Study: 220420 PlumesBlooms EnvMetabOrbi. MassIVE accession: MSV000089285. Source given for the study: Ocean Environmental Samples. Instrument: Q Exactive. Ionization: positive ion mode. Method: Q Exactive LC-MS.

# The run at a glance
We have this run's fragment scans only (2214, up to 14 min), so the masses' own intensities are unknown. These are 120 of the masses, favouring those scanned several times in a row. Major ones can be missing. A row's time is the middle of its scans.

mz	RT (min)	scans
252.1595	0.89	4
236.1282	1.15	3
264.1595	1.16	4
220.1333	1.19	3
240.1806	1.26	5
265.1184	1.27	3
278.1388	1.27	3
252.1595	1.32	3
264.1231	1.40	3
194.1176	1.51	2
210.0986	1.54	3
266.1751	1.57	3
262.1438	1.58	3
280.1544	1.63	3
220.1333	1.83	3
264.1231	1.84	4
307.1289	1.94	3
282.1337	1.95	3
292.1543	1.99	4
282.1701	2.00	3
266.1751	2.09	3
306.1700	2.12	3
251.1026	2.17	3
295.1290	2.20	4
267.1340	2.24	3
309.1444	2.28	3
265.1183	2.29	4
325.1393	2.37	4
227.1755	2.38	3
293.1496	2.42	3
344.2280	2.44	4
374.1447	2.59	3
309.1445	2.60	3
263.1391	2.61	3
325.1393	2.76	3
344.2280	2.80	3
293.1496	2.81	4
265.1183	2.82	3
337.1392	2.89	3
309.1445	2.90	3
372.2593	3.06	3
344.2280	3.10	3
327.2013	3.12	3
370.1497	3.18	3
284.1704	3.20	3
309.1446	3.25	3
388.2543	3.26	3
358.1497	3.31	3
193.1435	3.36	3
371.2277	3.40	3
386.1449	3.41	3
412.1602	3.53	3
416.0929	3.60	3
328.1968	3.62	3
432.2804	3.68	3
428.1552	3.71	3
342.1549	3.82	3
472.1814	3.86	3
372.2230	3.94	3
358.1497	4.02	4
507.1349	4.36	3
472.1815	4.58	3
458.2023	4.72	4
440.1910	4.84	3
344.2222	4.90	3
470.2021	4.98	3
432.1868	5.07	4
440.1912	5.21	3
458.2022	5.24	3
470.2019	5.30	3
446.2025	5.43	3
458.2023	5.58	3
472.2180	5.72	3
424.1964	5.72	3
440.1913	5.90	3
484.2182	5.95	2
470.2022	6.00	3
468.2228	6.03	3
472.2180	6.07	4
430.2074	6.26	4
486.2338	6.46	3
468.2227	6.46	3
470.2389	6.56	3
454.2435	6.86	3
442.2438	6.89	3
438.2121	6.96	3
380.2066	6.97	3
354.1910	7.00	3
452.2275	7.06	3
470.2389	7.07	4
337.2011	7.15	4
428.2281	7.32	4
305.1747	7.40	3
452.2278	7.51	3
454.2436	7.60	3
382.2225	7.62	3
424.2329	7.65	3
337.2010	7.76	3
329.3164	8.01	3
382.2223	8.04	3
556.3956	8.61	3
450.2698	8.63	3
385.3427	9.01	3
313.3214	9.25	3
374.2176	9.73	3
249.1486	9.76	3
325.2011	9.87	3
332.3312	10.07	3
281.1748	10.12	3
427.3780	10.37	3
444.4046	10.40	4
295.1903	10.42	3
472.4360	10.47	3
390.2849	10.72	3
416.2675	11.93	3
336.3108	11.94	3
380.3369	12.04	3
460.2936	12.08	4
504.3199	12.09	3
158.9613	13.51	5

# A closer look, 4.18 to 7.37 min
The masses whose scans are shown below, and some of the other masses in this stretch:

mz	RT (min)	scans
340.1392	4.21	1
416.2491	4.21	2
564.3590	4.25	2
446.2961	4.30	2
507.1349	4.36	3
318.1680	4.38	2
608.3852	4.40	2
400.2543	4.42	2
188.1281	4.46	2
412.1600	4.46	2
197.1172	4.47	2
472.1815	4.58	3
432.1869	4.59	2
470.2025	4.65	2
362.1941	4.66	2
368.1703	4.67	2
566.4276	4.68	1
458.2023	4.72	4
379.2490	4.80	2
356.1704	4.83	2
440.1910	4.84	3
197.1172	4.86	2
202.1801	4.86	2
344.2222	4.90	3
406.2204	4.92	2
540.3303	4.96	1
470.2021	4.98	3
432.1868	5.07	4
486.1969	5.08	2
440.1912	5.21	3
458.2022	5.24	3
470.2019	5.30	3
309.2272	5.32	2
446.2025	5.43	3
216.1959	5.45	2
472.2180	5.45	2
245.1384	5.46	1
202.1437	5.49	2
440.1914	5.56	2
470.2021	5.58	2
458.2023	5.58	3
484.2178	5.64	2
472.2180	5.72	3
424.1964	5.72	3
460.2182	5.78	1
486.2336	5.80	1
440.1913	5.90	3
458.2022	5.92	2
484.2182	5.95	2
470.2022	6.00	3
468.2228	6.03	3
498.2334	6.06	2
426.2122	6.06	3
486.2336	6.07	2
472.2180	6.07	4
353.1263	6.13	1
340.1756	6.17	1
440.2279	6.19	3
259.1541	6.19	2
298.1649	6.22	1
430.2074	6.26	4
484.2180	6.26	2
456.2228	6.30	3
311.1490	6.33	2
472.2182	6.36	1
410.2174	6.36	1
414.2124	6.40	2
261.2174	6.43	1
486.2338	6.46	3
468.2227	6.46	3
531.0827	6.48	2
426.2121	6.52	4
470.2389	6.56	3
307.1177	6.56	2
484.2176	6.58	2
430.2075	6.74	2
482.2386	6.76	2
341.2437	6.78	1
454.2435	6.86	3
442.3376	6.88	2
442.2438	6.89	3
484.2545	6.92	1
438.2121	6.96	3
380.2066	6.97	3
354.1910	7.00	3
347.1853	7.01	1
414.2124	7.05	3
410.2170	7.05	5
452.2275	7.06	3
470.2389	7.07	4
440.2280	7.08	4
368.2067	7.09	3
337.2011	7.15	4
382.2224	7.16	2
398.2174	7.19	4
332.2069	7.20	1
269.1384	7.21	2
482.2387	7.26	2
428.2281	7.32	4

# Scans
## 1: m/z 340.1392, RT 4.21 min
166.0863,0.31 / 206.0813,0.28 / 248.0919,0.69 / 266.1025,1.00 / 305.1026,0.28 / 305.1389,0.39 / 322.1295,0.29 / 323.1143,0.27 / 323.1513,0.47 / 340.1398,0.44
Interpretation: Ion C16H22NO7+, likely [M+H]+ of C16H21NO7; structure open.
Fragment ions: 166.0863 = C9H12NO2+; 206.0813 = C11H12NO3+; 248.0919 = C13H14NO4+ loss of C3H8O3; 266.1025 = C13H16NO5+ loss of C3H6O2; 305.1026 = C16H17O6+ loss of H2O + NH3; 322.1295 = C16H20NO6+ loss of H2O; 340.1398 = precursor

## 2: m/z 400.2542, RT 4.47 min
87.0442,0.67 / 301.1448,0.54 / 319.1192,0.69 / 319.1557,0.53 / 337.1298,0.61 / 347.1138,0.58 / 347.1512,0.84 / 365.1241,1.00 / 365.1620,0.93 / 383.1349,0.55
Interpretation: Ion C17H38NO9+, likely [M+NH4]+ of C17H34O9; structure open. Some main peaks are unassigned, so the spectrum may be mixed.

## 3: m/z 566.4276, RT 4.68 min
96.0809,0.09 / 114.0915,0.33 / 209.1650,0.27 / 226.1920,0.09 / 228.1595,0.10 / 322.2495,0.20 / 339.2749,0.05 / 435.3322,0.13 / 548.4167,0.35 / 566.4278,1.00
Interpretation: [M+H]+ of C30H55N5O5; best candidate, uncertain: O=C1CCCCCNC(=O)CCCCCNC(=O)CCCCCNC(=O)CCCCCNC(=O)CCCCCN1.
Fragment ions: 96.0809 = C6H10N+; 114.0915 = C6H12NO+; 209.1650 = C12H21N2O+; 226.1920 = C12H24N3O+; 228.1595 = C12H22NO3+; 322.2495 = C18H32N3O2+; 339.2749 = C18H35N4O2+; 435.3322 = C24H43N4O3+; 548.4167 = C30H54N5O4+ loss of H2O; 566.4278 = precursor
Structure candidates for C30H55N5O5 [M+H]+, most likely first: O=C1CCCCCNC(=O)CCCCCNC(=O)CCCCCNC(=O)CCCCCNC(=O)CCCCCN1 (55%); other (45%)

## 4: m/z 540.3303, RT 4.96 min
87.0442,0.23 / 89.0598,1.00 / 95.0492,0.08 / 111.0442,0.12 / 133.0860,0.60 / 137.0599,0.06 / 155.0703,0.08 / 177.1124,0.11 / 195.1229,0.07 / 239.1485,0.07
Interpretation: Low-mass fragments fit 155.0703 C8H11O3+, 137.0599 C8H9O2+, 133.0860 C6H13O3+, 111.0442 C6H7O2+, 95.0492 C6H7O+, 89.0598 C4H9O2+, 87.0442 C4H7O2+. Often a marker: 133.0860 (polyethylene glycol unit), 89.0598 (polyethylene glycol unit); isomers are possible. Ranked ion formulas (unconfirmed): C25H51NO9P+ 0.47. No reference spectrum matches.

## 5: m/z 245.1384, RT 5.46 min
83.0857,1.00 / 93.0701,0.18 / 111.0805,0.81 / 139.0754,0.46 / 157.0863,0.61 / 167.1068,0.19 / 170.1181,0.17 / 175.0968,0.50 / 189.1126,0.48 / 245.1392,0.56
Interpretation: Ion C12H21O5+, likely [M+H]+ of C12H20O5; structure open.
Fragment ions: 83.0857 = C6H11+; 93.0701 = C7H9+; 111.0805 = C7H11O+; 139.0754 = C8H11O2+; 157.0863 = C8H13O3+ loss of C4H8O2; 167.1068 = C10H15O2+ loss of C2H6O3; 175.0968 = C8H15O4+ loss of C4H6O; 189.1126 = C9H17O4+ loss of C3H4O; 245.1392 = precursor

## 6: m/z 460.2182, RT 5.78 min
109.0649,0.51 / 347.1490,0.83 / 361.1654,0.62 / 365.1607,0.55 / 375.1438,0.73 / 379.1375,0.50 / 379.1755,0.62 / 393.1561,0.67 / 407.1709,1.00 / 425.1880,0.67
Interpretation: Tentative composition C21H34NO10+. Another ion of the same compound would help confirm this.
Fragment ions: 109.0649 = C7H9O+; 347.1490 = C19H23O6+; 361.1654 = C20H25O6+; 365.1607 = C19H25O7+; 375.1438 = C20H23O7+; 379.1755 = C20H27O7+; 407.1709 = C21H27O8+ loss of 2 H2O + NH3

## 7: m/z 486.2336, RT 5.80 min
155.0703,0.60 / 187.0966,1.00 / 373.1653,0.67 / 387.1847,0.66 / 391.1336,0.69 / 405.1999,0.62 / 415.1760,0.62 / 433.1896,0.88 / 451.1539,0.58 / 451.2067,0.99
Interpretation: Tentative composition C23H36NO10+.
Fragment ions: 155.0703 = C8H11O3+; 187.0966 = C9H15O4+; 373.1653 = C21H25O6+; 405.1999 = C18H31NO9+•; 415.1760 = C23H27O7+

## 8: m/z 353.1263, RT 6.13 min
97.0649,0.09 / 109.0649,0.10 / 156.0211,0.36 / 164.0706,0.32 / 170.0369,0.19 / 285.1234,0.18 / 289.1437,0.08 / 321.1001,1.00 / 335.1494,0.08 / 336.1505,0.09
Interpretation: Reads as calcium adduct ion (CaC14H23N3O5+).

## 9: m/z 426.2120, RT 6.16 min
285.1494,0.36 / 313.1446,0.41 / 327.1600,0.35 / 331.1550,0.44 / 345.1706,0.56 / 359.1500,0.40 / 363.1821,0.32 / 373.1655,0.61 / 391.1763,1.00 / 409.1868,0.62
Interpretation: Ion C21H32NO8+, likely [M+NH4]+ of C21H28O8; structure open.
Fragment ions: 285.1494 = C18H21O3+; 313.1446 = C19H21O4+; 327.1600 = C20H23O4+; 331.1550 = C19H23O5+; 345.1706 = C20H25O5+; 359.1500 = C20H23O6+; 373.1655 = C21H25O6+ loss of 2 H2O + NH3; 391.1763 = C21H27O7+ loss of H2O + NH3; 409.1868 = C21H29O8+ loss of NH3

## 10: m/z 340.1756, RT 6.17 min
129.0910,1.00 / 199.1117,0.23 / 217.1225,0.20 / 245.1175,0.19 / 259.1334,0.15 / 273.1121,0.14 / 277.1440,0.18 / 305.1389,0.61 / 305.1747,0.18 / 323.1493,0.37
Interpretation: Ion C17H26NO6+, likely [M+NH4]+ of C17H22O6; structure open.
Fragment ions: 129.0910 = C7H13O2+; 199.1117 = C14H15O+; 217.1225 = C14H17O2+; 245.1175 = C15H17O3+; 259.1334 = C16H19O3+; 273.1121 = C16H17O4+; 277.1440 = C16H21O4+ loss of CH5NO2; 305.1389 = C17H21O5+ loss of H2O + NH3; 323.1493 = C17H23O6+ loss of NH3

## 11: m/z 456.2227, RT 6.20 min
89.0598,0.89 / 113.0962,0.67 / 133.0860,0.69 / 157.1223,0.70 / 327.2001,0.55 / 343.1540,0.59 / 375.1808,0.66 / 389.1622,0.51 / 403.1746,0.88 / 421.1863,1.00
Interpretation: The ion is C22H34NO9+.
Fragment ions: 89.0598 = C4H9O2+; 113.0962 = C7H13O+; 133.0860 = C6H13O3+; 157.1223 = C9H17O2+; 343.1540 = C20H23O5+; 375.1808 = C21H27O6+; 403.1746 = C22H27O7+ loss of 2 H2O + NH3; 421.1863 = C22H29O8+ loss of H2O + NH3

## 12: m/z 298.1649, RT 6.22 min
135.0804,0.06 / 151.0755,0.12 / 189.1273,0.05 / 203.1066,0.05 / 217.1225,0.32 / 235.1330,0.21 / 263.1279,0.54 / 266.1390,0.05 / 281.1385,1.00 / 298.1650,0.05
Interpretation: Ion C15H24NO5+, likely [M+NH4]+ of C15H20O5; structure open.
Fragment ions: 135.0804 = C9H11O+; 151.0755 = C9H11O2+; 189.1273 = C13H17O+; 203.1066 = C13H15O2+; 217.1225 = C14H17O2+; 235.1330 = C14H19O3+ loss of CH5NO2; 263.1279 = C15H19O4+ loss of H2O + NH3; 266.1390 = C14H20NO4+ loss of CH4O; 281.1385 = C15H21O5+ loss of NH3; 298.1650 = precursor

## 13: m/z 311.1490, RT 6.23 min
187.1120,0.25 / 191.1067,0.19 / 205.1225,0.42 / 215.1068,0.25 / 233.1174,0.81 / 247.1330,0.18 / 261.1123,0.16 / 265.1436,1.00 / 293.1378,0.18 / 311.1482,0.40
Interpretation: Ion C16H23O6+, likely [M+H]+ of C16H22O6; structure open.
Fragment ions: 187.1120 = C13H15O+; 191.1067 = C12H15O2+; 205.1225 = C13H17O2+; 215.1068 = C14H15O2+; 233.1174 = C14H17O3+ loss of C2H6O3; 247.1330 = C15H19O3+ loss of CH2O2 + H2O; 261.1123 = C15H17O4+; 265.1436 = C15H21O4+ loss of CH2O2; 293.1378 = C16H21O5+ loss of H2O; 311.1482 = precursor

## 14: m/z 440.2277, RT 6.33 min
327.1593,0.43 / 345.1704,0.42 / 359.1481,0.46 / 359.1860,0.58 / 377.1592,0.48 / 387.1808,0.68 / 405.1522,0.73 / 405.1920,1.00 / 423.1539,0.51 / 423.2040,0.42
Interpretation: Ion C22H34NO8+, likely [M+NH4]+ of C22H30O8; structure open.
Fragment ions: 327.1593 = C20H23O4+; 345.1704 = C20H25O5+; 359.1481 = C20H23O6+; 359.1860 = C21H27O5+; 377.1592 = C20H25O7+; 387.1808 = C22H27O6+ loss of 2 H2O + NH3; 405.1920 = C22H29O7+ loss of H2O + NH3

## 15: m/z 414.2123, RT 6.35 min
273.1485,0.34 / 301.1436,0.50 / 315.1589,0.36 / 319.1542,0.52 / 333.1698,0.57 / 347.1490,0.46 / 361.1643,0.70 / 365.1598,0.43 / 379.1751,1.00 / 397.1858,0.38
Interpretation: The ion is C20H32NO8+.
Fragment ions: 273.1485 = C17H21O3+; 301.1436 = C18H21O4+; 315.1589 = C19H23O4+; 319.1542 = C18H23O5+; 333.1698 = C19H25O5+; 347.1490 = C19H23O6+; 361.1643 = C20H25O6+ loss of 2 H2O + NH3; 365.1598 = C19H25O7+; 379.1751 = C20H27O7+ loss of H2O + NH3; 397.1858 = C20H29O8+ loss of NH3

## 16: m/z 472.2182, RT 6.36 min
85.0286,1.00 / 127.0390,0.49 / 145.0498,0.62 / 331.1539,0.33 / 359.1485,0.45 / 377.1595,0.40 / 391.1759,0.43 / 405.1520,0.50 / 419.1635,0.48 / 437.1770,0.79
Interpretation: The ion is C22H34NO10+.
Fragment ions: 85.0286 = C4H5O2+; 127.0390 = C6H7O3+; 145.0498 = C6H9O4+; 331.1539 = C19H23O5+; 359.1485 = C20H23O6+; 377.1595 = C20H25O7+; 391.1759 = C21H27O7+

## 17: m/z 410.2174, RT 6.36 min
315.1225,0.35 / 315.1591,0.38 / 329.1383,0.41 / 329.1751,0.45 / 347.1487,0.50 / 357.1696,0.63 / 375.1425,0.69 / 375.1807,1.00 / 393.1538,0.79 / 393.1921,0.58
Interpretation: Ion C21H32NO7+, likely [M+NH4]+ of C21H28O7; structure open.
Fragment ions: 315.1225 = C18H19O5+; 315.1591 = C19H23O4+; 329.1383 = C19H21O5+; 329.1751 = C20H25O4+; 347.1487 = C19H23O6+; 357.1696 = C21H25O5+ loss of 2 H2O + NH3; 375.1807 = C21H27O6+ loss of H2O + NH3; 393.1921 = C21H29O7+ loss of NH3

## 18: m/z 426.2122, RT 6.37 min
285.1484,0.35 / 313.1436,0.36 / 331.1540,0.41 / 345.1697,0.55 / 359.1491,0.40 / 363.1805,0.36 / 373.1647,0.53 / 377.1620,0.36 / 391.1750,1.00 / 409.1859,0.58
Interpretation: Ion C21H32NO8+, likely [M+NH4]+ of C21H28O8; structure open.
Fragment ions: 285.1484 = C18H21O3+; 313.1436 = C19H21O4+; 331.1540 = C19H23O5+; 345.1697 = C20H25O5+; 359.1491 = C20H23O6+; 363.1805 = C20H27O6+ loss of CH5NO2; 373.1647 = C21H25O6+ loss of 2 H2O + NH3; 391.1750 = C21H27O7+ loss of H2O + NH3; 409.1859 = C21H29O8+ loss of NH3

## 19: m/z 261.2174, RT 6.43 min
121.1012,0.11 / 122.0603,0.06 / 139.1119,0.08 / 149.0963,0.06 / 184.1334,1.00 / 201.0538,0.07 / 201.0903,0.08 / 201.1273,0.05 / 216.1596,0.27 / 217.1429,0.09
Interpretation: Precursor loses C2H7N to 216.1596. Low-mass fragments fit 139.1119 C9H15O+. Ranked ion formulas (unconfirmed): C13H29N2O3+ 0.22. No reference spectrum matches.

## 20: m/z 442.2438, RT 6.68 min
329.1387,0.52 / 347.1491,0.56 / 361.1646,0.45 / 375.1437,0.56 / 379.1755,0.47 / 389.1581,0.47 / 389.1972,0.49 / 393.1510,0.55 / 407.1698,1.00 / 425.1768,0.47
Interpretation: The ion is C22H36NO8+.
Fragment ions: 329.1387 = C19H21O5+; 347.1491 = C19H23O6+; 361.1646 = C20H25O6+; 379.1755 = C20H27O7+; 389.1972 = C22H29O6+ loss of 2 H2O + NH3

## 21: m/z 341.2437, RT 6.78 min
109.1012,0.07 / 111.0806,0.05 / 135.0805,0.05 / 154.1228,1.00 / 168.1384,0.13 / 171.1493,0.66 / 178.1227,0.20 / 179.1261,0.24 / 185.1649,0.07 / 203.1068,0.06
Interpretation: Low-mass fragments fit 171.1493 C9H19N2O+, 168.1384 C10H18NO+, 154.1228 C9H16NO+, 109.1012 C8H13+. Ranked ion formulas (unconfirmed): C18H33N2O4+ 0.18. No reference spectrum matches.

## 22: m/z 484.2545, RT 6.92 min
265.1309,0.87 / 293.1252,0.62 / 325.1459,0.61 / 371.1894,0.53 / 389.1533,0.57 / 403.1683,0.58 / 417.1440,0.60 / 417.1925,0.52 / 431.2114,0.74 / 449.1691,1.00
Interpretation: The ion is C24H38NO9+. A better scan would help confirm this.
Fragment ions: 265.1309 = C14H19NO4+•; 293.1252 = C15H19NO5+•

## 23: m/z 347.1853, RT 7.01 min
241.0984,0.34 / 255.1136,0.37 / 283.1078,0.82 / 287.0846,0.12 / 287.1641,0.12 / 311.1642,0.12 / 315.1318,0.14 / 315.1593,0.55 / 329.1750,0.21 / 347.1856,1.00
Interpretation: The ion is C20H27O5+.

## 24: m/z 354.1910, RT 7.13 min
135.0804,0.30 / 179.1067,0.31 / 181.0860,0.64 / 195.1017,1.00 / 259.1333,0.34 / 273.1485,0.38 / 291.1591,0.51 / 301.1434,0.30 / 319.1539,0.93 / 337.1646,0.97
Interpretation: Ion C18H28NO6+, likely [M+NH4]+ of C18H24O6; structure open.
Fragment ions: 135.0804 = C9H11O+; 179.1067 = C11H15O2+; 181.0860 = C10H13O3+; 195.1017 = C11H15O3+; 259.1333 = C16H19O3+; 273.1485 = C17H21O3+; 291.1591 = C17H23O4+ loss of CH5NO2; 301.1434 = C18H21O4+ loss of 2 H2O + NH3; 319.1539 = C18H23O5+ loss of H2O + NH3; 337.1646 = C18H25O6+ loss of NH3

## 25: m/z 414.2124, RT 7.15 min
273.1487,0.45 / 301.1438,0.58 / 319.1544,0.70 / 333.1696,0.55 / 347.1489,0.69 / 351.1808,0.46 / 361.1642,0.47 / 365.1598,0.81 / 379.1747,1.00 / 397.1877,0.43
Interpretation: Ion C20H32NO8+, likely [M+NH4]+ of C20H28O8; structure open.
Fragment ions: 273.1487 = C17H21O3+; 301.1438 = C18H21O4+; 319.1544 = C18H23O5+; 333.1696 = C19H25O5+; 347.1489 = C19H23O6+; 351.1808 = C19H27O6+ loss of CH5NO2; 361.1642 = C20H25O6+ loss of 2 H2O + NH3; 365.1598 = C19H25O7+; 379.1747 = C20H27O7+ loss of H2O + NH3

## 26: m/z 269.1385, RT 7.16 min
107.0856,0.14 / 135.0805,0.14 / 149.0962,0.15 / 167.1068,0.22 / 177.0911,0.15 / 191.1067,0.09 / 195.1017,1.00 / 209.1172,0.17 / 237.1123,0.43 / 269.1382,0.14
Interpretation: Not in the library, but it fragments like Methyl jasmonate (CCC=CCC1C(=O)CCC1CC(=O)OC) offset by +43.9898 = +CO2. Ion C14H21O5+, neutral C14H20O5. The link is tentative.
Fragment ions: 107.0856 = C8H11+; 149.0962 = C10H13O+; 167.1068 = C10H15O2+; 177.0911 = C11H13O2+ loss of C3H8O3; 191.1067 = C12H15O2+ loss of C2H6O3; 195.1017 = C11H15O3+ loss of C3H6O2; 209.1172 = C12H17O3+ loss of C2H4O2; 237.1123 = C13H17O4+ loss of CH4O; 269.1382 = precursor

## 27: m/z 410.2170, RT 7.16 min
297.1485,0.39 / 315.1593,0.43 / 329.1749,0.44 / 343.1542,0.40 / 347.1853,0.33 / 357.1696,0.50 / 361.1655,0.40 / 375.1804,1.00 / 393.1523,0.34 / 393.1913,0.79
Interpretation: Ion C21H32NO7+, likely [M+NH4]+ of C21H28O7; structure open.
Fragment ions: 297.1485 = C19H21O3+; 315.1593 = C19H23O4+; 329.1749 = C20H25O4+; 343.1542 = C20H23O5+; 347.1853 = C20H27O5+ loss of CH5NO2; 357.1696 = C21H25O5+ loss of 2 H2O + NH3; 361.1655 = C20H25O6+; 375.1804 = C21H27O6+ loss of H2O + NH3; 393.1913 = C21H29O7+ loss of NH3

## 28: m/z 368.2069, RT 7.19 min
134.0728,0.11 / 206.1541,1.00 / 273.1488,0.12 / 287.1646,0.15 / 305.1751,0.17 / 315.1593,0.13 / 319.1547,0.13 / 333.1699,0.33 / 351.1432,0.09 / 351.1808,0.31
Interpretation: The ion is C19H30NO6+.
Fragment ions: 134.0728 = C9H10O+•; 206.1541 = C13H20NO+; 273.1488 = C17H21O3+; 287.1646 = C18H23O3+; 305.1751 = C18H25O4+ loss of CH5NO2; 315.1593 = C19H23O4+ loss of 2 H2O + NH3; 319.1547 = C18H23O5+; 333.1699 = C19H25O5+ loss of H2O + NH3; 351.1808 = C19H27O6+ loss of NH3

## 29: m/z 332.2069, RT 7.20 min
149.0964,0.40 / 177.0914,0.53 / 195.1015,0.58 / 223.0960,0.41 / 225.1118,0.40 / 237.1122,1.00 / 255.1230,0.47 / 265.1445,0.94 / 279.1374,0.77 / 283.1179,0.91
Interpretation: Ion C16H30NO6+, likely [M+NH4]+ of C16H26O6; structure open. A better scan would help confirm this.
Fragment ions: 149.0964 = C10H13O+; 177.0914 = C11H13O2+; 237.1122 = C13H17O4+; 255.1230 = C13H19O5+; 265.1445 = C15H21O4+

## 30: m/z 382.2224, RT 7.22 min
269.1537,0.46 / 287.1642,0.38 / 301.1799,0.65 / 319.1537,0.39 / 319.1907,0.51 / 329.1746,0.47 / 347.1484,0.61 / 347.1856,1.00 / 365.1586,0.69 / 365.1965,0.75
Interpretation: Ion C20H32NO6+, likely [M+NH4]+ of C20H28O6; structure open.
Fragment ions: 269.1537 = C18H21O2+; 287.1642 = C18H23O3+; 301.1799 = C19H25O3+; 319.1537 = C18H23O5+; 319.1907 = C19H27O4+ loss of CH5NO2; 329.1746 = C20H25O4+ loss of 2 H2O + NH3; 347.1856 = C20H27O5+ loss of H2O + NH3; 365.1965 = C20H29O6+ loss of NH3

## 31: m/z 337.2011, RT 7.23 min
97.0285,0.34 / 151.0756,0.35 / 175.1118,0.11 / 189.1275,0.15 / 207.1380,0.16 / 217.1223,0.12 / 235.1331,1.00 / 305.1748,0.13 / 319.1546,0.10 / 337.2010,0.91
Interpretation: The ion is C19H29O5+.
Fragment ions: 97.0285 = C5H5O2+; 151.0756 = C9H11O2+; 175.1118 = C12H15O+; 189.1275 = C13H17O+; 207.1380 = C13H19O2+; 217.1223 = C14H17O2+; 235.1331 = C14H19O3+; 305.1748 = C18H25O4+ loss of CH4O; 337.2010 = precursor

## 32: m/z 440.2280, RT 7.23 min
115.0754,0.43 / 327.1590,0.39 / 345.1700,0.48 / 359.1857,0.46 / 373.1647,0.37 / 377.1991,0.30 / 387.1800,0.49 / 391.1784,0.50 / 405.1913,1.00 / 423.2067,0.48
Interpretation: The ion is C22H34NO8+.
Fragment ions: 115.0754 = C6H11O2+; 327.1590 = C20H23O4+; 345.1700 = C20H25O5+; 359.1857 = C21H27O5+; 373.1647 = C21H25O6+; 387.1800 = C22H27O6+ loss of 2 H2O + NH3; 405.1913 = C22H29O7+ loss of H2O + NH3

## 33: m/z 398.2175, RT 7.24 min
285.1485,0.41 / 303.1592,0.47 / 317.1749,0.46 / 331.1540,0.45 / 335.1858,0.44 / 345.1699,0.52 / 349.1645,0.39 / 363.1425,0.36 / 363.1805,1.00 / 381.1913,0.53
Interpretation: Ion C20H32NO7+, likely [M+NH4]+ of C20H28O7; structure open.
Fragment ions: 285.1485 = C18H21O3+; 303.1592 = C18H23O4+; 317.1749 = C19H25O4+; 331.1540 = C19H23O5+; 335.1858 = C19H27O5+ loss of CH5NO2; 345.1699 = C20H25O5+ loss of 2 H2O + NH3; 349.1645 = C19H25O6+; 363.1805 = C20H27O6+ loss of H2O + NH3; 381.1913 = C20H29O7+ loss of NH3

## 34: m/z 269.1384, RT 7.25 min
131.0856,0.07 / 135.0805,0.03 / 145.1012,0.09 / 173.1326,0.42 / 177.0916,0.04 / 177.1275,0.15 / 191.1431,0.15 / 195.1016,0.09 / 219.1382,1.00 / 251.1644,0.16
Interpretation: The ion is C14H21O5+.

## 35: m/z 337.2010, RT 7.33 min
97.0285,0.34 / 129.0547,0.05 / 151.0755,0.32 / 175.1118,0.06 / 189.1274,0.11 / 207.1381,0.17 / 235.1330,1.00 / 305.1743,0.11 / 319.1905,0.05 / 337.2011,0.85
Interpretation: The ion is C19H29O5+.
Fragment ions: 97.0285 = C5H5O2+; 129.0547 = C6H9O3+; 151.0755 = C9H11O2+; 175.1118 = C12H15O+; 189.1274 = C13H17O+; 207.1381 = C13H19O2+; 235.1330 = C14H19O3+; 305.1743 = C18H25O4+ loss of CH4O; 319.1905 = C19H27O4+ loss of H2O; 337.2011 = precursor

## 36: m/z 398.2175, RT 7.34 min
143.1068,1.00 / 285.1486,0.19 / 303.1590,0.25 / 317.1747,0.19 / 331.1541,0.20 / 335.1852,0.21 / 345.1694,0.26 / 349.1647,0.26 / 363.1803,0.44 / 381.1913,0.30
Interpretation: Ion C20H32NO7+, likely [M+NH4]+ of C20H28O7; structure open.
Fragment ions: 143.1068 = C8H15O2+; 285.1486 = C18H21O3+; 303.1590 = C18H23O4+; 317.1747 = C19H25O4+; 331.1541 = C19H23O5+; 335.1852 = C19H27O5+ loss of CH5NO2; 345.1694 = C20H25O5+ loss of 2 H2O + NH3; 349.1647 = C19H25O6+; 363.1803 = C20H27O6+ loss of H2O + NH3; 381.1913 = C20H29O7+ loss of NH3

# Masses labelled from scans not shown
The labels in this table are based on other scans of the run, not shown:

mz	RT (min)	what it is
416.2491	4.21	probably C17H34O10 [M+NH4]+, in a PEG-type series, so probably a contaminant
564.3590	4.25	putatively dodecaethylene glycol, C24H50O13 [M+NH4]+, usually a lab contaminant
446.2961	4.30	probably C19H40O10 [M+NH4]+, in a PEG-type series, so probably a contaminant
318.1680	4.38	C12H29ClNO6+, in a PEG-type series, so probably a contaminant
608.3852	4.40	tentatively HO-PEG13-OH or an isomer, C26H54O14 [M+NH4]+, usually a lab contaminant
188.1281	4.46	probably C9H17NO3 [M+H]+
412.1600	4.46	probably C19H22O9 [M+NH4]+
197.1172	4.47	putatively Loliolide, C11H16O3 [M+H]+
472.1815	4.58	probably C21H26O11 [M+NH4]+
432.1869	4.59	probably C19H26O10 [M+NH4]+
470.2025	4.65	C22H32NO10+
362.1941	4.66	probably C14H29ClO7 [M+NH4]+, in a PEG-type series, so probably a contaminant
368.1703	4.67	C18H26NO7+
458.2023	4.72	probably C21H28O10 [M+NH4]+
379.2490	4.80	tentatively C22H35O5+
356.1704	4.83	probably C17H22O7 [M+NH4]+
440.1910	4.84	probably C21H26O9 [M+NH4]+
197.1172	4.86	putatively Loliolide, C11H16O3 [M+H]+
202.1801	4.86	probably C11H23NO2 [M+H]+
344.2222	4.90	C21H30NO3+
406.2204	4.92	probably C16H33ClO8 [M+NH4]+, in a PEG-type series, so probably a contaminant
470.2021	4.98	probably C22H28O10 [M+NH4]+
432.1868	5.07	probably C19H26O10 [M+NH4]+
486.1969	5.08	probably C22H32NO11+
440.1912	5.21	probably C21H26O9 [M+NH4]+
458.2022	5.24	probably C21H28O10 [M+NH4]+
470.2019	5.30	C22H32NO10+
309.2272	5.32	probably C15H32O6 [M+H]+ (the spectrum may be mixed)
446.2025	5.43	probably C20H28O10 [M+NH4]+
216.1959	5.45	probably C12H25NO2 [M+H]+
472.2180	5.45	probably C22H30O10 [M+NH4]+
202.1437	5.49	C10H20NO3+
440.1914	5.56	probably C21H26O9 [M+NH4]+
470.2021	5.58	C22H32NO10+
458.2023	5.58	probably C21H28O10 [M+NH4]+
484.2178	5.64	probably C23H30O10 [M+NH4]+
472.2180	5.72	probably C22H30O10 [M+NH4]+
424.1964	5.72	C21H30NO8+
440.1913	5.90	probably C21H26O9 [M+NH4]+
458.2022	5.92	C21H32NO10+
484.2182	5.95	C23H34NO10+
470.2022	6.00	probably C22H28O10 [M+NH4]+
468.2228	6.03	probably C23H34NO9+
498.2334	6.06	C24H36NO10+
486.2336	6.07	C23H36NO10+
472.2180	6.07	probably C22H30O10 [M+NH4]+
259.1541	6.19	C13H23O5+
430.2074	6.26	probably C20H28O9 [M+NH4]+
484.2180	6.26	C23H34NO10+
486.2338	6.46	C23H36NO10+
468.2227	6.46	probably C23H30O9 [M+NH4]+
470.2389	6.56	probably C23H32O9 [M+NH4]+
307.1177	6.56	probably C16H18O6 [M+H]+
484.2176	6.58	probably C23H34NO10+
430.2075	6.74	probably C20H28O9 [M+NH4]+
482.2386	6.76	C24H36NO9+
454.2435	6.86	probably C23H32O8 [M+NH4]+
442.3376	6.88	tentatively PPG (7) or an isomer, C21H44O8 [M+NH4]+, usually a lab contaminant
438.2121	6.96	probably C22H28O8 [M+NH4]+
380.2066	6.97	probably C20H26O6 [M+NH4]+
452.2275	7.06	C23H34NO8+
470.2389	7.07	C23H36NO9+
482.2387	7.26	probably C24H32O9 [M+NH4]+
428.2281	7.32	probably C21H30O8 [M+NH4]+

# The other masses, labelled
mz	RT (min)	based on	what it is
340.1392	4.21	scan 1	probably C16H21NO7 [M+H]+
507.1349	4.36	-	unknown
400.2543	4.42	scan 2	probably C17H34O9 [M+NH4]+ (the spectrum may be mixed), in a PEG-type series, so probably a contaminant
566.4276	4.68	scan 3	tentatively O=C1CCCCCNC(=O)CCCCCNC(=O)CCCCCNC(=O)CCCCCNC(=O)CCCCCN1, C30H55N5O5 [M+H]+, usually a lab contaminant
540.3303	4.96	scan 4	unknown
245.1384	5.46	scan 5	probably C12H20O5 [M+H]+
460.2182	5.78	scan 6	tentatively C21H34NO10+
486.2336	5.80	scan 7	tentatively C23H36NO10+
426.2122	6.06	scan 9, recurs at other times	probably C21H28O8 [M+NH4]+ (perhaps background, or a peak's tail)
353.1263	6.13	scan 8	probably a calcium adduct ion
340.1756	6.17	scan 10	probably C17H22O6 [M+NH4]+
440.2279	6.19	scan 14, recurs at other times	probably C22H30O8 [M+NH4]+ (perhaps background, or a peak's tail)
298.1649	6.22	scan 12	probably C15H20O5 [M+NH4]+
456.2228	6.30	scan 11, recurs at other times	C22H34NO9+ (perhaps background, or a peak's tail)
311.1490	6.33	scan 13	probably C16H22O6 [M+H]+
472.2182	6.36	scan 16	C22H34NO10+
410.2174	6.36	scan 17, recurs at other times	probably C21H28O7 [M+NH4]+ (perhaps background, or a peak's tail)
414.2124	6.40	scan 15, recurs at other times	C20H32NO8+ (perhaps background, or a peak's tail)
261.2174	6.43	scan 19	unknown
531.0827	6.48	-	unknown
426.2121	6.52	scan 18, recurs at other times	probably C21H28O8 [M+NH4]+ (perhaps background, or a peak's tail)
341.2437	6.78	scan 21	unknown
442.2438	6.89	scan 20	C22H36NO8+
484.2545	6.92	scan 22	probably C24H38NO9+
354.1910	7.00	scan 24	probably C18H24O6 [M+NH4]+
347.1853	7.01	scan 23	probably C20H27O5+
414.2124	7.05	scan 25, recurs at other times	probably C20H28O8 [M+NH4]+ (perhaps background, or a peak's tail)
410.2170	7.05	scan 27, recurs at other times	probably C21H28O7 [M+NH4]+ (perhaps background, or a peak's tail)
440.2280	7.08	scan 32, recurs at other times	C22H34NO8+ (perhaps background, or a peak's tail)
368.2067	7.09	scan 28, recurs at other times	C19H30NO6+ (perhaps background, or a peak's tail)
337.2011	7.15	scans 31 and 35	C19H29O5+
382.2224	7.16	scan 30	probably C20H28O6 [M+NH4]+
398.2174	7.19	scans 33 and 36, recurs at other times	probably C20H28O7 [M+NH4]+ (perhaps background, or a peak's tail)
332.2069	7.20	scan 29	probably C16H26O6 [M+NH4]+
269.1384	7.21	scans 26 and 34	C14H21O5+